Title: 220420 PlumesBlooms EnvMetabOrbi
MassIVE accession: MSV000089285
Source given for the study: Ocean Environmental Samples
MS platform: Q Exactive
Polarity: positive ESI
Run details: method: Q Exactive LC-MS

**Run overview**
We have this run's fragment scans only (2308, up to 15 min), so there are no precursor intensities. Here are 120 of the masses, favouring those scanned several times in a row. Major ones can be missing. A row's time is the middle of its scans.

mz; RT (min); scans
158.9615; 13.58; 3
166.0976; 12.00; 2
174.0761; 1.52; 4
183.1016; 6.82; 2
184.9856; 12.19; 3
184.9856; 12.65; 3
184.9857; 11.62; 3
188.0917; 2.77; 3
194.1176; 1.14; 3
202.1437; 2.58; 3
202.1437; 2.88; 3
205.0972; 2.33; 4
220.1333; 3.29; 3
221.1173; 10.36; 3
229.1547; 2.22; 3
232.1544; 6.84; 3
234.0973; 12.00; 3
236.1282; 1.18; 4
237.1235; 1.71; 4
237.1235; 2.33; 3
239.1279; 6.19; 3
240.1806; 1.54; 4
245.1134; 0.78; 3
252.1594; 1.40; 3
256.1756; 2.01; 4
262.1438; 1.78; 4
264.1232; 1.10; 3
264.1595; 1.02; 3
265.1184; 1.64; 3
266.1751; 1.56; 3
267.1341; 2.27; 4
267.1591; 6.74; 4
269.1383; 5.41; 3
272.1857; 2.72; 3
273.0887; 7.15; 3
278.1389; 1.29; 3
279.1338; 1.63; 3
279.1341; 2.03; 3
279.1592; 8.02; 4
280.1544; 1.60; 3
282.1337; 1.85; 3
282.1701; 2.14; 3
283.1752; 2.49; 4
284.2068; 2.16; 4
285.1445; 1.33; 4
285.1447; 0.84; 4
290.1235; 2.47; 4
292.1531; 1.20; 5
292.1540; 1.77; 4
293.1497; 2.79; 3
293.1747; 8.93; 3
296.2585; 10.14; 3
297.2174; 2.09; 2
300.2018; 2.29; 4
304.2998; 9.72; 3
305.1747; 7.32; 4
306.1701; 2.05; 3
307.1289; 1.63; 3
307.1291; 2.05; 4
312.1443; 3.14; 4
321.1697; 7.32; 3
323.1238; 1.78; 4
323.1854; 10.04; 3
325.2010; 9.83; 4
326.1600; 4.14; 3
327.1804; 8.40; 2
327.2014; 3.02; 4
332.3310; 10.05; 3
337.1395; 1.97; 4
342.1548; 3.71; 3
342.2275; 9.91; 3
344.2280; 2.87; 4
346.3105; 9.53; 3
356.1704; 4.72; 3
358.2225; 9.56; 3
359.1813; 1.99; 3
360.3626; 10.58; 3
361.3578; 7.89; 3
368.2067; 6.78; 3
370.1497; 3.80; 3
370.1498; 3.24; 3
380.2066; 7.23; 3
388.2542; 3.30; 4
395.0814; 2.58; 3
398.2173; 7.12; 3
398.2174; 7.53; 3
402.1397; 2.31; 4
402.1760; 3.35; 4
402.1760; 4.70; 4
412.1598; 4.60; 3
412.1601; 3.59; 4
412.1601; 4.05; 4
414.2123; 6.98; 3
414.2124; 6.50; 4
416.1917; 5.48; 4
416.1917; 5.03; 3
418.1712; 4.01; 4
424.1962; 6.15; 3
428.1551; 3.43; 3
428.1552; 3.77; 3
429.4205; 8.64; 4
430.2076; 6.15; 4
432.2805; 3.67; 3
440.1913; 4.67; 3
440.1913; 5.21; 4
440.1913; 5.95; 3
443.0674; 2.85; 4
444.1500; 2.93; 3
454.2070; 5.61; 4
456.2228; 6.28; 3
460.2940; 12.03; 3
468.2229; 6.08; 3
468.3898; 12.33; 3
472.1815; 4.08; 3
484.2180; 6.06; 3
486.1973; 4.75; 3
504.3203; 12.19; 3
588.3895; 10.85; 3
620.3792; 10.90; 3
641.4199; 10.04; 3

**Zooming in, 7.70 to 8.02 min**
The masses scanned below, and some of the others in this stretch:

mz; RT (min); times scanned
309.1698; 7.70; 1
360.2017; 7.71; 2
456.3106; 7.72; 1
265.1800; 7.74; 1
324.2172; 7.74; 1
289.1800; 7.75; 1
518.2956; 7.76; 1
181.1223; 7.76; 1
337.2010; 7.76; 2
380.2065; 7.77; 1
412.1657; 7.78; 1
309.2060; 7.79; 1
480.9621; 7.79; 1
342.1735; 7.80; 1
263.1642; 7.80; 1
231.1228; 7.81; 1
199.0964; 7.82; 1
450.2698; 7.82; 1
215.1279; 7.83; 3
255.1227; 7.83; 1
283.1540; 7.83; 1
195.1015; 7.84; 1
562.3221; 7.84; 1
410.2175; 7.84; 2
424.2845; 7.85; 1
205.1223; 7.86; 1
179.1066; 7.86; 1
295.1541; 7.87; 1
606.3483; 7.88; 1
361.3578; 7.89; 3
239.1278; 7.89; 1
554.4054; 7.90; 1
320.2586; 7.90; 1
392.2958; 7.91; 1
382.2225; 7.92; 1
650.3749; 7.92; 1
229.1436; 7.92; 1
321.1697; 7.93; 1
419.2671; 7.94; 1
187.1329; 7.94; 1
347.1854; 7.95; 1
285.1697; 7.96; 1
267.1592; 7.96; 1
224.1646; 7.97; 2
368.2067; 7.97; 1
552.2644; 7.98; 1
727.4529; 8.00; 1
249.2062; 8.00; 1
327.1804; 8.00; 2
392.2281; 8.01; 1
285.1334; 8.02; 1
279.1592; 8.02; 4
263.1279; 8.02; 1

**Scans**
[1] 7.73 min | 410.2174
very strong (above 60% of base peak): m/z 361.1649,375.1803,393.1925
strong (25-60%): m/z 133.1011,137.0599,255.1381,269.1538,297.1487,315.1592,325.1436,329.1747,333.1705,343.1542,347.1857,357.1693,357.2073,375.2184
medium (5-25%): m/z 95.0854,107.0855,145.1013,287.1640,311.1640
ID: C21H32NO7+; most likely C21H28O7 as [M+NH4]+. No structure assigned. Estimated probability 0.94.
Annotated peaks:
375.1803 C21H27O6+ (H2O + NH3 lost)
361.1649 C20H25O6+
357.1693 C21H25O5+ (2 H2O + NH3 lost)
347.1857 C20H27O5+ (CH5NO2 lost)
343.1542 C20H23O5+
333.1705 C19H25O5+ (C2H7NO2 lost)
329.1747 C20H25O4+
325.1436 C20H21O4+
315.1592 C19H23O4+
311.1640 C20H23O3+
297.1487 C19H21O3+
287.1640 C18H23O3+ (C3H9NO4 lost)
269.1538 C18H21O2+
145.1013 C11H13+
137.0599 C8H9O2+
133.1011 C10H13+
107.0855 C8H11+
95.0854 C7H11+

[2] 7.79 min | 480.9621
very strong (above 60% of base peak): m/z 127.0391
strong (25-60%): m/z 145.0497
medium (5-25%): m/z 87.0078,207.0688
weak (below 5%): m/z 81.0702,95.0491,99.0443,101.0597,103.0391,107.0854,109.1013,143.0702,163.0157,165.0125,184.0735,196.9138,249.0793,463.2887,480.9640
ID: Fragments with one fitting formula: 145.0497 C6H9O4+, 127.0391 C6H7O3+, 87.0078 C3H3O3+. No formula scored well. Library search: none.

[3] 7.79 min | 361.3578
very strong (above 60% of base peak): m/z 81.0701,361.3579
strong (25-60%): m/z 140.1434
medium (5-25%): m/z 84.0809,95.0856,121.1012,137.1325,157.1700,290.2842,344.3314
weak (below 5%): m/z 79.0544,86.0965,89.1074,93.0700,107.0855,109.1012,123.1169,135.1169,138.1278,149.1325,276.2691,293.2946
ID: C24H45N2+; most likely C24H44N2 as [M+H]+. No structure assigned. Estimated probability 0.97.
Possible structures for C24H44N2 [M+H]+ (probability):
CC(C)=CCCC(C)=CCCC(C)=CCN(CC=C(C)C)CCCCN (in silico), p=0.21
other, p=0.79
Annotated peaks:
361.3579 precursor
344.3314 C24H42N+ (NH3 lost)
290.2842 C20H36N+ (C4H9N lost)
157.1700 C9H21N2+
149.1325 C11H17+
140.1434 C9H18N+
138.1278 C9H16N+
137.1325 C10H17+
121.1012 C9H13+
109.1012 C8H13+
107.0855 C8H11+
95.0856 C7H11+
93.0700 C7H9+
86.0965 C5H12N+
84.0809 C5H10N+
81.0701 C6H9+
79.0544 C6H7+

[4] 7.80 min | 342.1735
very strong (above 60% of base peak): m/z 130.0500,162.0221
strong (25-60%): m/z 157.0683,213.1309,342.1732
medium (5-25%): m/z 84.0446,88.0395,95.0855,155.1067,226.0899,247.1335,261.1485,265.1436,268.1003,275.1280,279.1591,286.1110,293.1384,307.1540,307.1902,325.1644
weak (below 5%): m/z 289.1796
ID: Tentative composition C17H28NO4S+. Estimated probability 0.72.
Annotated peaks:
342.1732 precursor
286.1110 C13H20NO4S+ (C4H8 lost)
279.1591 C16H23O4+ (CH5NS lost)
268.1003 C13H18NO3S+ (C4H10O lost)
265.1436 C15H21O4+ (C2H7NS lost)
261.1485 C16H21O3+
247.1335 C15H19O3+
226.0899 C11H16NO2S+ (C6H12O2 lost)
213.1309 C12H21OS+ (C5H7NO3 lost)
162.0221 C5H8NO3S+ (C12H20O lost)
157.0683 C8H13OS+ (C9H15NO3 lost)
155.1067 C9H15O2+ (C8H13NO2S lost)
130.0500 C5H8NO3+
95.0855 C7H11+
88.0395 C3H6NO2+
84.0446 C4H6NO+

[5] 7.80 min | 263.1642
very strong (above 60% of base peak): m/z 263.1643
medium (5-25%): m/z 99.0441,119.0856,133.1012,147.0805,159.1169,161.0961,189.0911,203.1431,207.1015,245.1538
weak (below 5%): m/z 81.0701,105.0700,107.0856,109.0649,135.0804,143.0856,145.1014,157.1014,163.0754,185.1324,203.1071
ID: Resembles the [M+H-H2O]+ spectrum of artemisinin (CC1CCC2C(C)C(=O)OC3OC4(C)CCC1C32OO4, m/z 265.1434); the precursor differs by +CH2 -O. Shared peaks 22, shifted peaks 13. Ion formula C16H23O3+. Treat the relationship as a lead only.
Annotated peaks:
263.1643 precursor
245.1538 C16H21O2+ (H2O lost)
207.1015 C12H15O3+ (C4H8 lost)
203.1431 C14H19O+ (C2H4O2 lost)
189.0911 C12H13O2+ (C4H10O lost)
185.1324 C14H17+ (C2H6O3 lost)
161.0961 C11H13O+ (C5H10O2 lost)
159.1169 C12H15+ (C4H8O3 lost)
157.1014 C12H13+ (C4H10O3 lost)
147.0805 C10H11O+ (C6H12O2 lost)
145.1014 C11H13+ (C5H10O3 lost)
143.0856 C11H11+ (C5H12O3 lost)
135.0804 C9H11O+ (C7H12O2 lost)
133.1012 C10H13+ (C6H10O3 lost)
119.0856 C9H11+ (C7H12O3 lost)
109.0649 C7H9O+ (C9H14O2 lost)
107.0856 C8H11+ (C8H12O3 lost)
105.0700 C8H9+ (C8H14O3 lost)
99.0441 C5H7O2+ (C11H16O lost)
81.0701 C6H9+ (C10H14O3 lost)

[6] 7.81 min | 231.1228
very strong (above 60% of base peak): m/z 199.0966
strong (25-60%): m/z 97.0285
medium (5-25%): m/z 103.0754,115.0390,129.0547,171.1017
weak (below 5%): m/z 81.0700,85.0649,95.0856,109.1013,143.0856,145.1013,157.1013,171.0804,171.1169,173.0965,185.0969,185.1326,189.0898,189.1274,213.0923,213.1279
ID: C11H19O5+; most likely C11H18O5 as [M+H]+. No structure assigned. Estimated probability 0.85.
Annotated peaks:
199.0966 C10H15O4+ (CH4O lost)
171.1017 C9H15O3+ (C2H4O2 lost)
129.0547 C6H9O3+ (C5H10O2 lost)
115.0390 C5H7O3+ (C6H12O2 lost)
103.0754 C5H11O2+ (C6H8O3 lost)
97.0285 C5H5O2+ (C6H14O3 lost)

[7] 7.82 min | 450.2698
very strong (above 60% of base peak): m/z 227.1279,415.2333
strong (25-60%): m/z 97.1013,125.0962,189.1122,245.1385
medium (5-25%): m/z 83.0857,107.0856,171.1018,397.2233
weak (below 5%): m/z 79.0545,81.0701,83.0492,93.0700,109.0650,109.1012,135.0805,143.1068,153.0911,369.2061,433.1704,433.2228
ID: Tentative composition C21H40NO9+.
Annotated peaks:
415.2333 C21H35O8+ (H2O + NH3 lost)
397.2233 C21H33O7+ (2 H2O + NH3 lost)
245.1385 C12H21O5+
227.1279 C12H19O4+
189.1122 C9H17O4+
171.1018 C9H15O3+
153.0911 C9H13O2+
135.0805 C9H11O+
125.0962 C8H13O+
107.0856 C8H11+
97.1013 C7H13+
83.0857 C6H11+

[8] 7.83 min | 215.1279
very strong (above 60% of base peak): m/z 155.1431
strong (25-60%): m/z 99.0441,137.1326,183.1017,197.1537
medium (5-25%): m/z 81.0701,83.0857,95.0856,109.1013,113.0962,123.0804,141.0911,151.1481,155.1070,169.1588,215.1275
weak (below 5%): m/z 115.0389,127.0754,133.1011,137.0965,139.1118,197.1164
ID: C11H19O4+; most likely C11H18O4 as [M+H]+. No structure assigned. Estimated probability 0.92.
Annotated peaks:
215.1275 precursor
183.1017 C10H15O3+ (CH4O lost)
155.1070 C9H15O2+ (C2H4O2 lost)
141.0911 C8H13O2+ (C3H6O2 lost)
139.1118 C9H15O+ (C2H4O3 lost)
137.1326 C10H17+ (CH2O4 lost)
137.0965 C9H13O+ (C2H6O3 lost)
123.0804 C8H11O+ (C3H8O3 lost)
115.0389 C5H7O3+ (C6H12O lost)
113.0962 C7H13O+ (C4H6O3 lost)
109.1013 C8H13+ (C3H6O4 lost)
99.0441 C5H7O2+ (C6H12O2 lost)
95.0856 C7H11+ (C4H8O4 lost)
83.0857 C6H11+ (C5H8O4 lost)
81.0701 C6H9+ (C5H10O4 lost)

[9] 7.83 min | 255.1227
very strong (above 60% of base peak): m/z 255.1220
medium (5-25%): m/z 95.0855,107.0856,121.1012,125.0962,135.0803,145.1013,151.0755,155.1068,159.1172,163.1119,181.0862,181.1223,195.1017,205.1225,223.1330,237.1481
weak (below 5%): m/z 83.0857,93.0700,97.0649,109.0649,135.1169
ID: Tentative composition C13H19O5+. Estimated probability 0.89.
Possible structures for C13H18O5 [M+H]+ (probability):
COC(=O)C1CC2(C)C(=O)CCCC23OCC1O3, p=0.13
CCOC(=O)C12C(=O)OC3C(O)C(CC31)C2(C)C, p=0.08
other, p=0.79
Annotated peaks:
255.1220 precursor
195.1017 C11H15O3+ (C2H4O2 lost)
181.1223 C11H17O2+ (C2H2O3 lost)
181.0862 C10H13O3+ (C3H6O2 lost)
163.1119 C11H15O+ (C2H4O4 lost)
159.1172 C12H15+ (CH4O5 lost)
155.1068 C9H15O2+ (C4H4O3 lost)
151.0755 C9H11O2+ (C4H8O3 lost)
145.1013 C11H13+ (C2H6O5 lost)
135.1169 C10H15+ (C3H4O5 lost)
135.0803 C9H11O+ (C4H8O4 lost)
125.0962 C8H13O+ (C5H6O4 lost)
121.1012 C9H13+ (C4H6O5 lost)
109.0649 C7H9O+ (C6H10O4 lost)
107.0856 C8H11+ (C5H8O5 lost)
97.0649 C6H9O+ (C7H10O4 lost)
95.0855 C7H11+ (C6H8O5 lost)
93.0700 C7H9+ (C6H10O5 lost)
83.0857 C6H11+ (C7H8O5 lost)

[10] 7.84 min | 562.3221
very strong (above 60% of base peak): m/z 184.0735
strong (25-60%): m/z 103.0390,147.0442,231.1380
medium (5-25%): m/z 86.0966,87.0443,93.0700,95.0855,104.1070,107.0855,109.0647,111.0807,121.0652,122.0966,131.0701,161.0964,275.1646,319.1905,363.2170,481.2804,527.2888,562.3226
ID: Fragments with one fitting formula: 131.0701 C6H11O3+, 122.0966 C8H12N+, 121.0652 C8H9O+, 111.0807 C7H11O+, 109.0647 C7H9O+, 107.0855 C8H11+, 104.1070 C5H14NO+, 103.0390 C4H7O3+, 95.0855 C7H11+, 93.0700 C7H9+, 87.0443 C4H7O2+, 86.0966 C5H12N+. No formula scored well. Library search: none.

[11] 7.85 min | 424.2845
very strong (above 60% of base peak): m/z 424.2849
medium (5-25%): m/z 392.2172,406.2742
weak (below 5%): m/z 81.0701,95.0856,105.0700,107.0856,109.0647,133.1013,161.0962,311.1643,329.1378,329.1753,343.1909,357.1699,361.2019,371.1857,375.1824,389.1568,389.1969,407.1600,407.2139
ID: Tentative composition C27H38NO3+.

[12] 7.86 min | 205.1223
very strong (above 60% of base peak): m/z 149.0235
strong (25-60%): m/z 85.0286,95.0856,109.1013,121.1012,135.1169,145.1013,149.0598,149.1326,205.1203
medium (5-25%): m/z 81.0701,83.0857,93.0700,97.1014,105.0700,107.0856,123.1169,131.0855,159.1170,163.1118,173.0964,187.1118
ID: Ion formula C13H17O2+; adduct and structure open. Estimated probability 0.99.
Annotated peaks:
205.1203 precursor
187.1118 C13H15O+ (H2O lost)
173.0964 C12H13O+ (CH4O lost)
163.1118 C11H15O+ (C2H2O lost)
159.1170 C12H15+ (CH2O2 lost)
149.1326 C11H17+ (C2O2 lost)
149.0598 C9H9O2+ (C4H8 lost)
145.1013 C11H13+ (C2H4O2 lost)
135.1169 C10H15+ (C3H2O2 lost)
131.0855 C10H11+ (C3H6O2 lost)
123.1169 C9H15+ (C4H2O2 lost)
121.1012 C9H13+ (C4H4O2 lost)
109.1013 C8H13+ (C5H4O2 lost)
107.0856 C8H11+ (C5H6O2 lost)
105.0700 C8H9+ (C5H8O2 lost)
97.1014 C7H13+ (C6H4O2 lost)
95.0856 C7H11+ (C6H6O2 lost)
93.0700 C7H9+ (C6H8O2 lost)
85.0286 C4H5O2+ (C9H12 lost)
83.0857 C6H11+ (C7H6O2 lost)
81.0701 C6H9+ (C7H8O2 lost)

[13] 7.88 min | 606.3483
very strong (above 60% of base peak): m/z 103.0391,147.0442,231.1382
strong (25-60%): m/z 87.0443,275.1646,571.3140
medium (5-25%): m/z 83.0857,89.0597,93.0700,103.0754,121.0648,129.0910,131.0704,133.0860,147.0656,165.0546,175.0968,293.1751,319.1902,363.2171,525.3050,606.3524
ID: C29H52NO12+; most likely C29H48O12 as [M+NH4]+. No structure assigned. Estimated probability 0.94.
Annotated peaks:
606.3524 precursor
525.3050 C28H45O9+
319.1902 C19H27O4+
293.1751 C17H25O4+
275.1646 C17H23O3+
231.1382 C15H19O2+
175.0968 C8H15O4+
165.0546 C9H9O3+
147.0656 C6H11O4+
147.0442 C9H7O2+
133.0860 C6H13O3+
131.0704 C6H11O3+
129.0910 C7H13O2+
121.0648 C8H9O+
103.0754 C5H11O2+
103.0391 C4H7O3+
93.0700 C7H9+
89.0597 C4H9O2+
87.0443 C4H7O2+
83.0857 C6H11+

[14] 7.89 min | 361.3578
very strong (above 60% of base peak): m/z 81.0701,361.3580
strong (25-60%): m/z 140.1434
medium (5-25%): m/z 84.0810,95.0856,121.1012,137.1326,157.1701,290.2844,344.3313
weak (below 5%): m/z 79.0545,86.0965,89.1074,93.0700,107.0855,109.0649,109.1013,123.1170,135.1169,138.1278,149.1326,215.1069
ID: C24H45N2+; most likely C24H44N2 as [M+H]+. No structure assigned. Estimated probability 0.97.
Possible structures for C24H44N2 [M+H]+ (probability):
CC(C)=CCCC(C)=CCCC(C)=CCN(CC=C(C)C)CCCCN (in silico), p=0.21
other, p=0.79
Annotated peaks:
361.3580 precursor
344.3313 C24H42N+ (NH3 lost)
290.2844 C20H36N+ (C4H9N lost)
157.1701 C9H21N2+
149.1326 C11H17+
140.1434 C9H18N+
138.1278 C9H16N+
137.1326 C10H17+
121.1012 C9H13+
109.1013 C8H13+
107.0855 C8H11+
95.0856 C7H11+
93.0700 C7H9+
86.0965 C5H12N+
84.0810 C5H10N+
81.0701 C6H9+
79.0545 C6H7+

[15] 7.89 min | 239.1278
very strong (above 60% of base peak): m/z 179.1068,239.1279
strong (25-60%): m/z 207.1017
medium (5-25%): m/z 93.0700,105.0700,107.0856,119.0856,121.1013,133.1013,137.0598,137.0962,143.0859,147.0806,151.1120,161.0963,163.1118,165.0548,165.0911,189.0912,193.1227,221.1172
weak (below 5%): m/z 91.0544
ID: Level 3: related to the [M+H]+ ion of Methyl jasmonate, CCC=CCC1C(=O)CCC1CC(=O)OC, with +O -H2 (+13.9793 Da). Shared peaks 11, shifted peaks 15. Likely C13H18O4, observed as [M+H]+. The link is tentative.
Annotated peaks:
239.1279 precursor
221.1172 C13H17O3+ (H2O lost)
207.1017 C12H15O3+ (CH4O lost)
193.1227 C12H17O2+ (CH2O2 lost)
189.0912 C12H13O2+
179.1068 C11H15O2+ (C2H4O2 lost)
165.0911 C10H13O2+ (C3H6O2 lost)
165.0548 C9H9O3+ (C4H10O lost)
163.1118 C11H15O+ (C2H4O3 lost)
161.0963 C11H13O+ (C2H6O3 lost)
151.1120 C10H15O+ (C3H4O3 lost)
147.0806 C10H11O+ (C3H8O3 lost)
137.0962 C9H13O+ (C4H6O3 lost)
137.0598 C8H9O2+ (C5H10O2 lost)
133.1013 C10H13+ (C3H6O4 lost)
121.1013 C9H13+ (C4H6O4 lost)
119.0856 C9H11+ (C4H8O4 lost)
107.0856 C8H11+ (C5H8O4 lost)
105.0700 C8H9+ (C5H10O4 lost)
93.0700 C7H9+ (C6H10O4 lost)
91.0544 C7H7+ (C6H12O4 lost)

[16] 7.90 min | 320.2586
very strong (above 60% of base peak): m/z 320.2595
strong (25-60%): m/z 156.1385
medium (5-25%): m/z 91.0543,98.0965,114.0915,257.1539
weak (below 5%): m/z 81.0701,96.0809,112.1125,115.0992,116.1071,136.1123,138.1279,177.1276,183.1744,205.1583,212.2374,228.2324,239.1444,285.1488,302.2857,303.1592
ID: C20H34NO2+; most likely C20H33NO2 as [M+H]+. No structure assigned. Estimated probability 0.87. Likely class: Benzene and substituted derivatives.
Annotated peaks:
320.2595 precursor
156.1385 C9H18NO+ (C11H16O lost)
138.1279 C9H16N+ (C11H18O2 lost)
114.0915 C6H12NO+
98.0965 C6H12N+
96.0809 C6H10N+
91.0543 C7H7+

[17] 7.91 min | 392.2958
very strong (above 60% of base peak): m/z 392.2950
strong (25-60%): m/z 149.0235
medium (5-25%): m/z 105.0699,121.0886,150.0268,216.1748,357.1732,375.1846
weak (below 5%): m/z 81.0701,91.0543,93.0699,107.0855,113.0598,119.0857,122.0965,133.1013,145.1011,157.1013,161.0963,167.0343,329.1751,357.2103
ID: Fragments with one fitting formula: 157.1013 C12H13+, 145.1011 C11H13+, 133.1013 C10H13+, 122.0965 C8H12N+, 119.0857 C9H11+, 113.0598 C6H9O2+, 107.0855 C8H11+, 105.0699 C8H9+, 93.0699 C7H9+, 91.0543 C7H7+, 81.0701 C6H9+. No formula scored well. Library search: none.

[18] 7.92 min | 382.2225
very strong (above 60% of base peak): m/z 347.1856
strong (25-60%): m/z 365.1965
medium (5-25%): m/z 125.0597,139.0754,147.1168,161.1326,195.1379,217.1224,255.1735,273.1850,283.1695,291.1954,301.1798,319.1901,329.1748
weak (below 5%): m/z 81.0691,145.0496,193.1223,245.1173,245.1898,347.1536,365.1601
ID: C20H32NO6+; most likely C20H28O6 as [M+NH4]+. No structure assigned. Estimated probability 1.00.
Annotated peaks:
365.1965 C20H29O6+ (NH3 lost)
347.1856 C20H27O5+ (H2O + NH3 lost)
329.1748 C20H25O4+ (2 H2O + NH3 lost)
319.1901 C19H27O4+ (CH5NO2 lost)
301.1798 C19H25O3+
291.1954 C18H27O3+ (C2H5NO3 lost)
283.1695 C19H23O2+
273.1850 C18H25O2+ (C2H7NO4 lost)
245.1898 C17H25O+ (C3H7NO5 lost)
217.1224 C14H17O2+ (C6H15NO4 lost)
195.1379 C12H19O2+ (C8H13NO4 lost)
193.1223 C12H17O2+ (C8H15NO4 lost)
161.1326 C12H17+
147.1168 C11H15+
145.0496 C6H9O4+
139.0754 C8H11O2+
125.0597 C7H9O2+
81.0691 C6H9+

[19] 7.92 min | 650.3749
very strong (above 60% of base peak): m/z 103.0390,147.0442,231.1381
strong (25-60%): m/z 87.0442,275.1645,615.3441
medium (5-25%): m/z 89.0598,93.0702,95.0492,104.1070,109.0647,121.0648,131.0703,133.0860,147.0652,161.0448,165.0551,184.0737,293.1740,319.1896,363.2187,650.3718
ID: C31H56NO13+; most likely C31H52O13 as [M+NH4]+. No structure assigned. Estimated probability 0.97.
Annotated peaks:
650.3718 precursor
293.1740 C17H25O4+
275.1645 C17H23O3+
231.1381 C15H19O2+
165.0551 C9H9O3+
161.0448 C6H9O5+
147.0652 C6H11O4+
147.0442 C9H7O2+
133.0860 C6H13O3+
131.0703 C6H11O3+
121.0648 C8H9O+
109.0647 C7H9O+
103.0390 C4H7O3+
95.0492 C6H7O+
93.0702 C7H9+
89.0598 C4H9O2+
87.0442 C4H7O2+

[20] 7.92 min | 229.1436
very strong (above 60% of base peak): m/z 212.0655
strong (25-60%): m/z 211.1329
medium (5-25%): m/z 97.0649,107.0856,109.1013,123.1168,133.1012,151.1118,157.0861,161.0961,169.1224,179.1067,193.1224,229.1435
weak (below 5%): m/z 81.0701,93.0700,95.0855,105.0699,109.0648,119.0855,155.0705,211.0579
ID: C12H21O4+; most likely C12H20O4 as [M+H]+. No structure assigned. Estimated probability 0.95.
Annotated peaks:
229.1435 precursor
211.1329 C12H19O3+ (H2O lost)
193.1224 C12H17O2+ (2 H2O lost)
179.1067 C11H15O2+
169.1224 C10H17O2+ (C2H4O2 lost)
161.0961 C11H13O+
157.0861 C8H13O3+ (C4H8O lost)
155.0705 C8H11O3+ (C4H10O lost)
151.1118 C10H15O+ (C2H6O3 lost)
133.1012 C10H13+
123.1168 C9H15+ (C3H6O4 lost)
109.1013 C8H13+ (C4H8O4 lost)
109.0648 C7H9O+ (C5H12O3 lost)
107.0856 C8H11+ (C4H10O4 lost)
97.0649 C6H9O+ (C6H12O3 lost)
95.0855 C7H11+ (C5H10O4 lost)
93.0700 C7H9+ (C5H12O4 lost)

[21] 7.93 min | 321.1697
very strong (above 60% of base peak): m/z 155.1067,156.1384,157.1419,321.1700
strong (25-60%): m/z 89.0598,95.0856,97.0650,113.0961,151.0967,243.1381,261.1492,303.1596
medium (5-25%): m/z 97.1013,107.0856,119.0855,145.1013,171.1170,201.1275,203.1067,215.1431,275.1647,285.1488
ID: C18H25O5+; most likely C18H24O5 as [M+H]+. No structure assigned. Estimated probability 0.84.
Annotated peaks:
321.1700 precursor
303.1596 C18H23O4+ (H2O lost)
285.1488 C18H21O3+ (2 H2O lost)
275.1647 C17H23O3+ (CH2O2 lost)
261.1492 C16H21O3+ (C2H4O2 lost)
243.1381 C16H19O2+ (C2H6O3 lost)
215.1431 C15H19O+ (C3H6O4 lost)
203.1067 C13H15O2+ (C5H10O3 lost)
201.1275 C14H17O+ (C4H8O4 lost)
171.1170 C13H15+ (C5H10O5 lost)
155.1067 C9H15O2+ (C9H10O3 lost)
151.0967 C6H15O4+ (C12H10O lost)
145.1013 C11H13+ (C7H12O5 lost)
119.0855 C9H11+
113.0961 C7H13O+
107.0856 C8H11+
97.1013 C7H13+
97.0650 C6H9O+
95.0856 C7H11+

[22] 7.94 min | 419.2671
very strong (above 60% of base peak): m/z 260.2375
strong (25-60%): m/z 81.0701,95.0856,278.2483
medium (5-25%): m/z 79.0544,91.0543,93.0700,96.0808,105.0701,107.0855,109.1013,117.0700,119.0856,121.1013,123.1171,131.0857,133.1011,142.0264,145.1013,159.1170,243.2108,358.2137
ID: C20H40N2O5P+; most likely C20H39N2O5P as [M+H]+. No structure assigned. Estimated probability 0.90. Likely class: Organic phosphoric acids and derivatives.
Possible structures for C20H39N2O5P [M+H]+ (probability):
CCCCCCCC=CC=CCCC=CC(O)C(N)COP(=O)(O)OCCN (in silico), p=0.18
other, p=0.82
Annotated peaks:
358.2137 C18H33NO4P+ (C2H7NO lost)
278.2483 C18H32NO+ (C2H8NO4P lost)
260.2375 C18H30N+
243.2108 C18H27+
159.1170 C12H15+
145.1013 C11H13+
142.0264 C2H9NO4P+
133.1011 C10H13+
131.0857 C10H11+
123.1171 C9H15+
121.1013 C9H13+
119.0856 C9H11+
117.0700 C9H9+
109.1013 C8H13+
107.0855 C8H11+
105.0701 C8H9+
96.0808 C6H10N+
95.0856 C7H11+
93.0700 C7H9+
91.0543 C7H7+
81.0701 C6H9+
79.0544 C6H7+

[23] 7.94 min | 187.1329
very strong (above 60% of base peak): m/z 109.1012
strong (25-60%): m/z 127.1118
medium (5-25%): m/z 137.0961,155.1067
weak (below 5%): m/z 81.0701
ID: Ion formula C10H19O3+; adduct and structure open. Estimated probability 0.99.
Annotated peaks:
155.1067 C9H15O2+ (CH4O lost)
137.0961 C9H13O+
127.1118 C8H15O+ (C2H4O2 lost)
109.1012 C8H13+ (C2H6O3 lost)

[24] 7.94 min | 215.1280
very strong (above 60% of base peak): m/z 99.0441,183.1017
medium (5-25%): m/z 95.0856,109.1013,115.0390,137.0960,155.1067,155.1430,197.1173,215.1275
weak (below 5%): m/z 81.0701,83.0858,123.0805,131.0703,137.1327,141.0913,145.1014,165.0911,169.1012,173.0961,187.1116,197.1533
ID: Ion formula C11H19O4+; adduct and structure open. Estimated probability 1.00.
Annotated peaks:
215.1275 precursor
197.1173 C11H17O3+ (H2O lost)
183.1017 C10H15O3+ (CH4O lost)
155.1067 C9H15O2+ (C2H4O2 lost)
137.0960 C9H13O+ (C2H6O3 lost)
115.0390 C5H7O3+ (C6H12O lost)
109.1013 C8H13+ (C3H6O4 lost)
99.0441 C5H7O2+ (C6H12O2 lost)
95.0856 C7H11+ (C4H8O4 lost)

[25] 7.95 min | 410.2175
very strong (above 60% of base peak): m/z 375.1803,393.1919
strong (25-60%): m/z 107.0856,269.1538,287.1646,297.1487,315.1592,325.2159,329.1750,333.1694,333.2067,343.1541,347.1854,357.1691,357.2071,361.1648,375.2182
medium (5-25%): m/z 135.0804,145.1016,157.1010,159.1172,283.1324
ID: C21H32NO7+; most likely C21H28O7 as [M+NH4]+. No structure assigned. Estimated probability 0.96.
Annotated peaks:
393.1919 C21H29O7+ (NH3 lost)
375.1803 C21H27O6+ (H2O + NH3 lost)
361.1648 C20H25O6+
357.1691 C21H25O5+ (2 H2O + NH3 lost)
347.1854 C20H27O5+ (CH5NO2 lost)
343.1541 C20H23O5+
333.2067 C20H29O4+ (CH3NO3 lost)
333.1694 C19H25O5+ (C2H7NO2 lost)
329.1750 C20H25O4+
315.1592 C19H23O4+
297.1487 C19H21O3+
287.1646 C18H23O3+ (C3H9NO4 lost)
283.1324 C18H19O3+
269.1538 C18H21O2+
159.1172 C12H15+
157.1010 C12H13+
145.1016 C11H13+
135.0804 C9H11O+
107.0856 C8H11+

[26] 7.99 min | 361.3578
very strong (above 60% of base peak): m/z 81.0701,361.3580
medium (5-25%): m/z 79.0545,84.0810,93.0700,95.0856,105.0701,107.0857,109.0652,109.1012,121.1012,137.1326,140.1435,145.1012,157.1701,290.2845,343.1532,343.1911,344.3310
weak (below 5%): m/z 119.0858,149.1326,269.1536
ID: C24H45N2+; most likely C24H44N2 as [M+H]+. No structure assigned. Estimated probability 0.93.
Possible structures for C24H44N2 [M+H]+ (probability):
CC(C)=CCCC(C)=CCCC(C)=CCN(CC=C(C)C)CCCCN (in silico), p=0.21
other, p=0.79
Annotated peaks:
361.3580 precursor
344.3310 C24H42N+ (NH3 lost)
290.2845 C20H36N+ (C4H9N lost)
157.1701 C9H21N2+
149.1326 C11H17+
145.1012 C11H13+
140.1435 C9H18N+
137.1326 C10H17+
121.1012 C9H13+
119.0858 C9H11+
109.1012 C8H13+
107.0857 C8H11+
105.0701 C8H9+
95.0856 C7H11+
93.0700 C7H9+
84.0810 C5H10N+
81.0701 C6H9+
79.0545 C6H7+

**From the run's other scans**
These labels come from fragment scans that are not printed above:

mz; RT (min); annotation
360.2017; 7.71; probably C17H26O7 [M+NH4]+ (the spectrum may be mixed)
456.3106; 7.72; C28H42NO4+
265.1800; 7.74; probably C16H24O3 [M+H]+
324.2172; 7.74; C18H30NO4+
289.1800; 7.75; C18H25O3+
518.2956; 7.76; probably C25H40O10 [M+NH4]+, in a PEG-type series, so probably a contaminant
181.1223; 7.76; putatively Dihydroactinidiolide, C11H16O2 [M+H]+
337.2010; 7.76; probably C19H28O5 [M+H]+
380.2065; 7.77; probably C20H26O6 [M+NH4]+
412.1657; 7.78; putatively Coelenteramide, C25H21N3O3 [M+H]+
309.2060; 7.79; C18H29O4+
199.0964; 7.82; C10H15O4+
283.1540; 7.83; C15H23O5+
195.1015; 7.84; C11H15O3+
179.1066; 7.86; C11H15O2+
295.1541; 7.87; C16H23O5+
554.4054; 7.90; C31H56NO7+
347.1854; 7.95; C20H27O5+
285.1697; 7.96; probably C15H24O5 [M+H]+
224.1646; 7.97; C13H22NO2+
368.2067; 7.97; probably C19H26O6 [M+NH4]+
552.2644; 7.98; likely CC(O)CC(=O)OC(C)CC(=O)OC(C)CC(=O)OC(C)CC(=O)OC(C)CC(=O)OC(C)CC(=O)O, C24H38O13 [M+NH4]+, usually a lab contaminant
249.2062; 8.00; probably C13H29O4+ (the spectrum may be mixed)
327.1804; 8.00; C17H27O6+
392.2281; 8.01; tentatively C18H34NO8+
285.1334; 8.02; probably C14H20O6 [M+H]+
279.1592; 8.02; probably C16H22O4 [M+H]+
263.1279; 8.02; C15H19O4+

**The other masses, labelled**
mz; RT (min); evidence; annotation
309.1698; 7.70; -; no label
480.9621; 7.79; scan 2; no label
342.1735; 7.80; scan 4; tentatively C17H28NO4S+
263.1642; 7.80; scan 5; C16H23O3+
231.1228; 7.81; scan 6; probably C11H18O5 [M+H]+
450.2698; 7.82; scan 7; tentatively C21H40NO9+
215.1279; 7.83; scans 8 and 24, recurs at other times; probably C11H18O4 [M+H]+ (perhaps background, or a peak's tail)
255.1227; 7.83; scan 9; tentatively C13H19O5+
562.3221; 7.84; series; likely a PEG-type polymer or detergent, one of a series 44.026 Da apart in neutral mass
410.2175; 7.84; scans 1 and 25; probably C21H28O7 [M+NH4]+
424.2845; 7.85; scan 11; tentatively C27H38NO3+
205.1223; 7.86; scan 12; C13H17O2+
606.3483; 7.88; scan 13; probably C29H48O12 [M+NH4]+, in a PEG-type series, so probably a contaminant
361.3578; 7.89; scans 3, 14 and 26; probably C24H44N2 [M+H]+
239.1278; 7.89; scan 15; probably C13H18O4 [M+H]+
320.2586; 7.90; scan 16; probably C20H33NO2 [M+H]+
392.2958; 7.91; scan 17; no label
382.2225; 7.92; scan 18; probably C20H28O6 [M+NH4]+
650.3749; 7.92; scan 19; probably C31H52O13 [M+NH4]+, in a PEG-type series, so probably a contaminant
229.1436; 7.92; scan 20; probably C12H20O4 [M+H]+
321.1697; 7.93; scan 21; probably C18H24O5 [M+H]+
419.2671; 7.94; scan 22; probably C20H39N2O5P [M+H]+
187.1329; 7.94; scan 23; C10H19O3+
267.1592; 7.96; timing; probably [M+H-H2O]+ of the molecule that gives 285.1697 (C15H24O5)
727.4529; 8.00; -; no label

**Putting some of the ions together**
- At 7.96 min, 2 masses probably come from one molecule, C15H24O5: 285.1697 [M+H]+ and 267.1592 [M+H-H2O]+.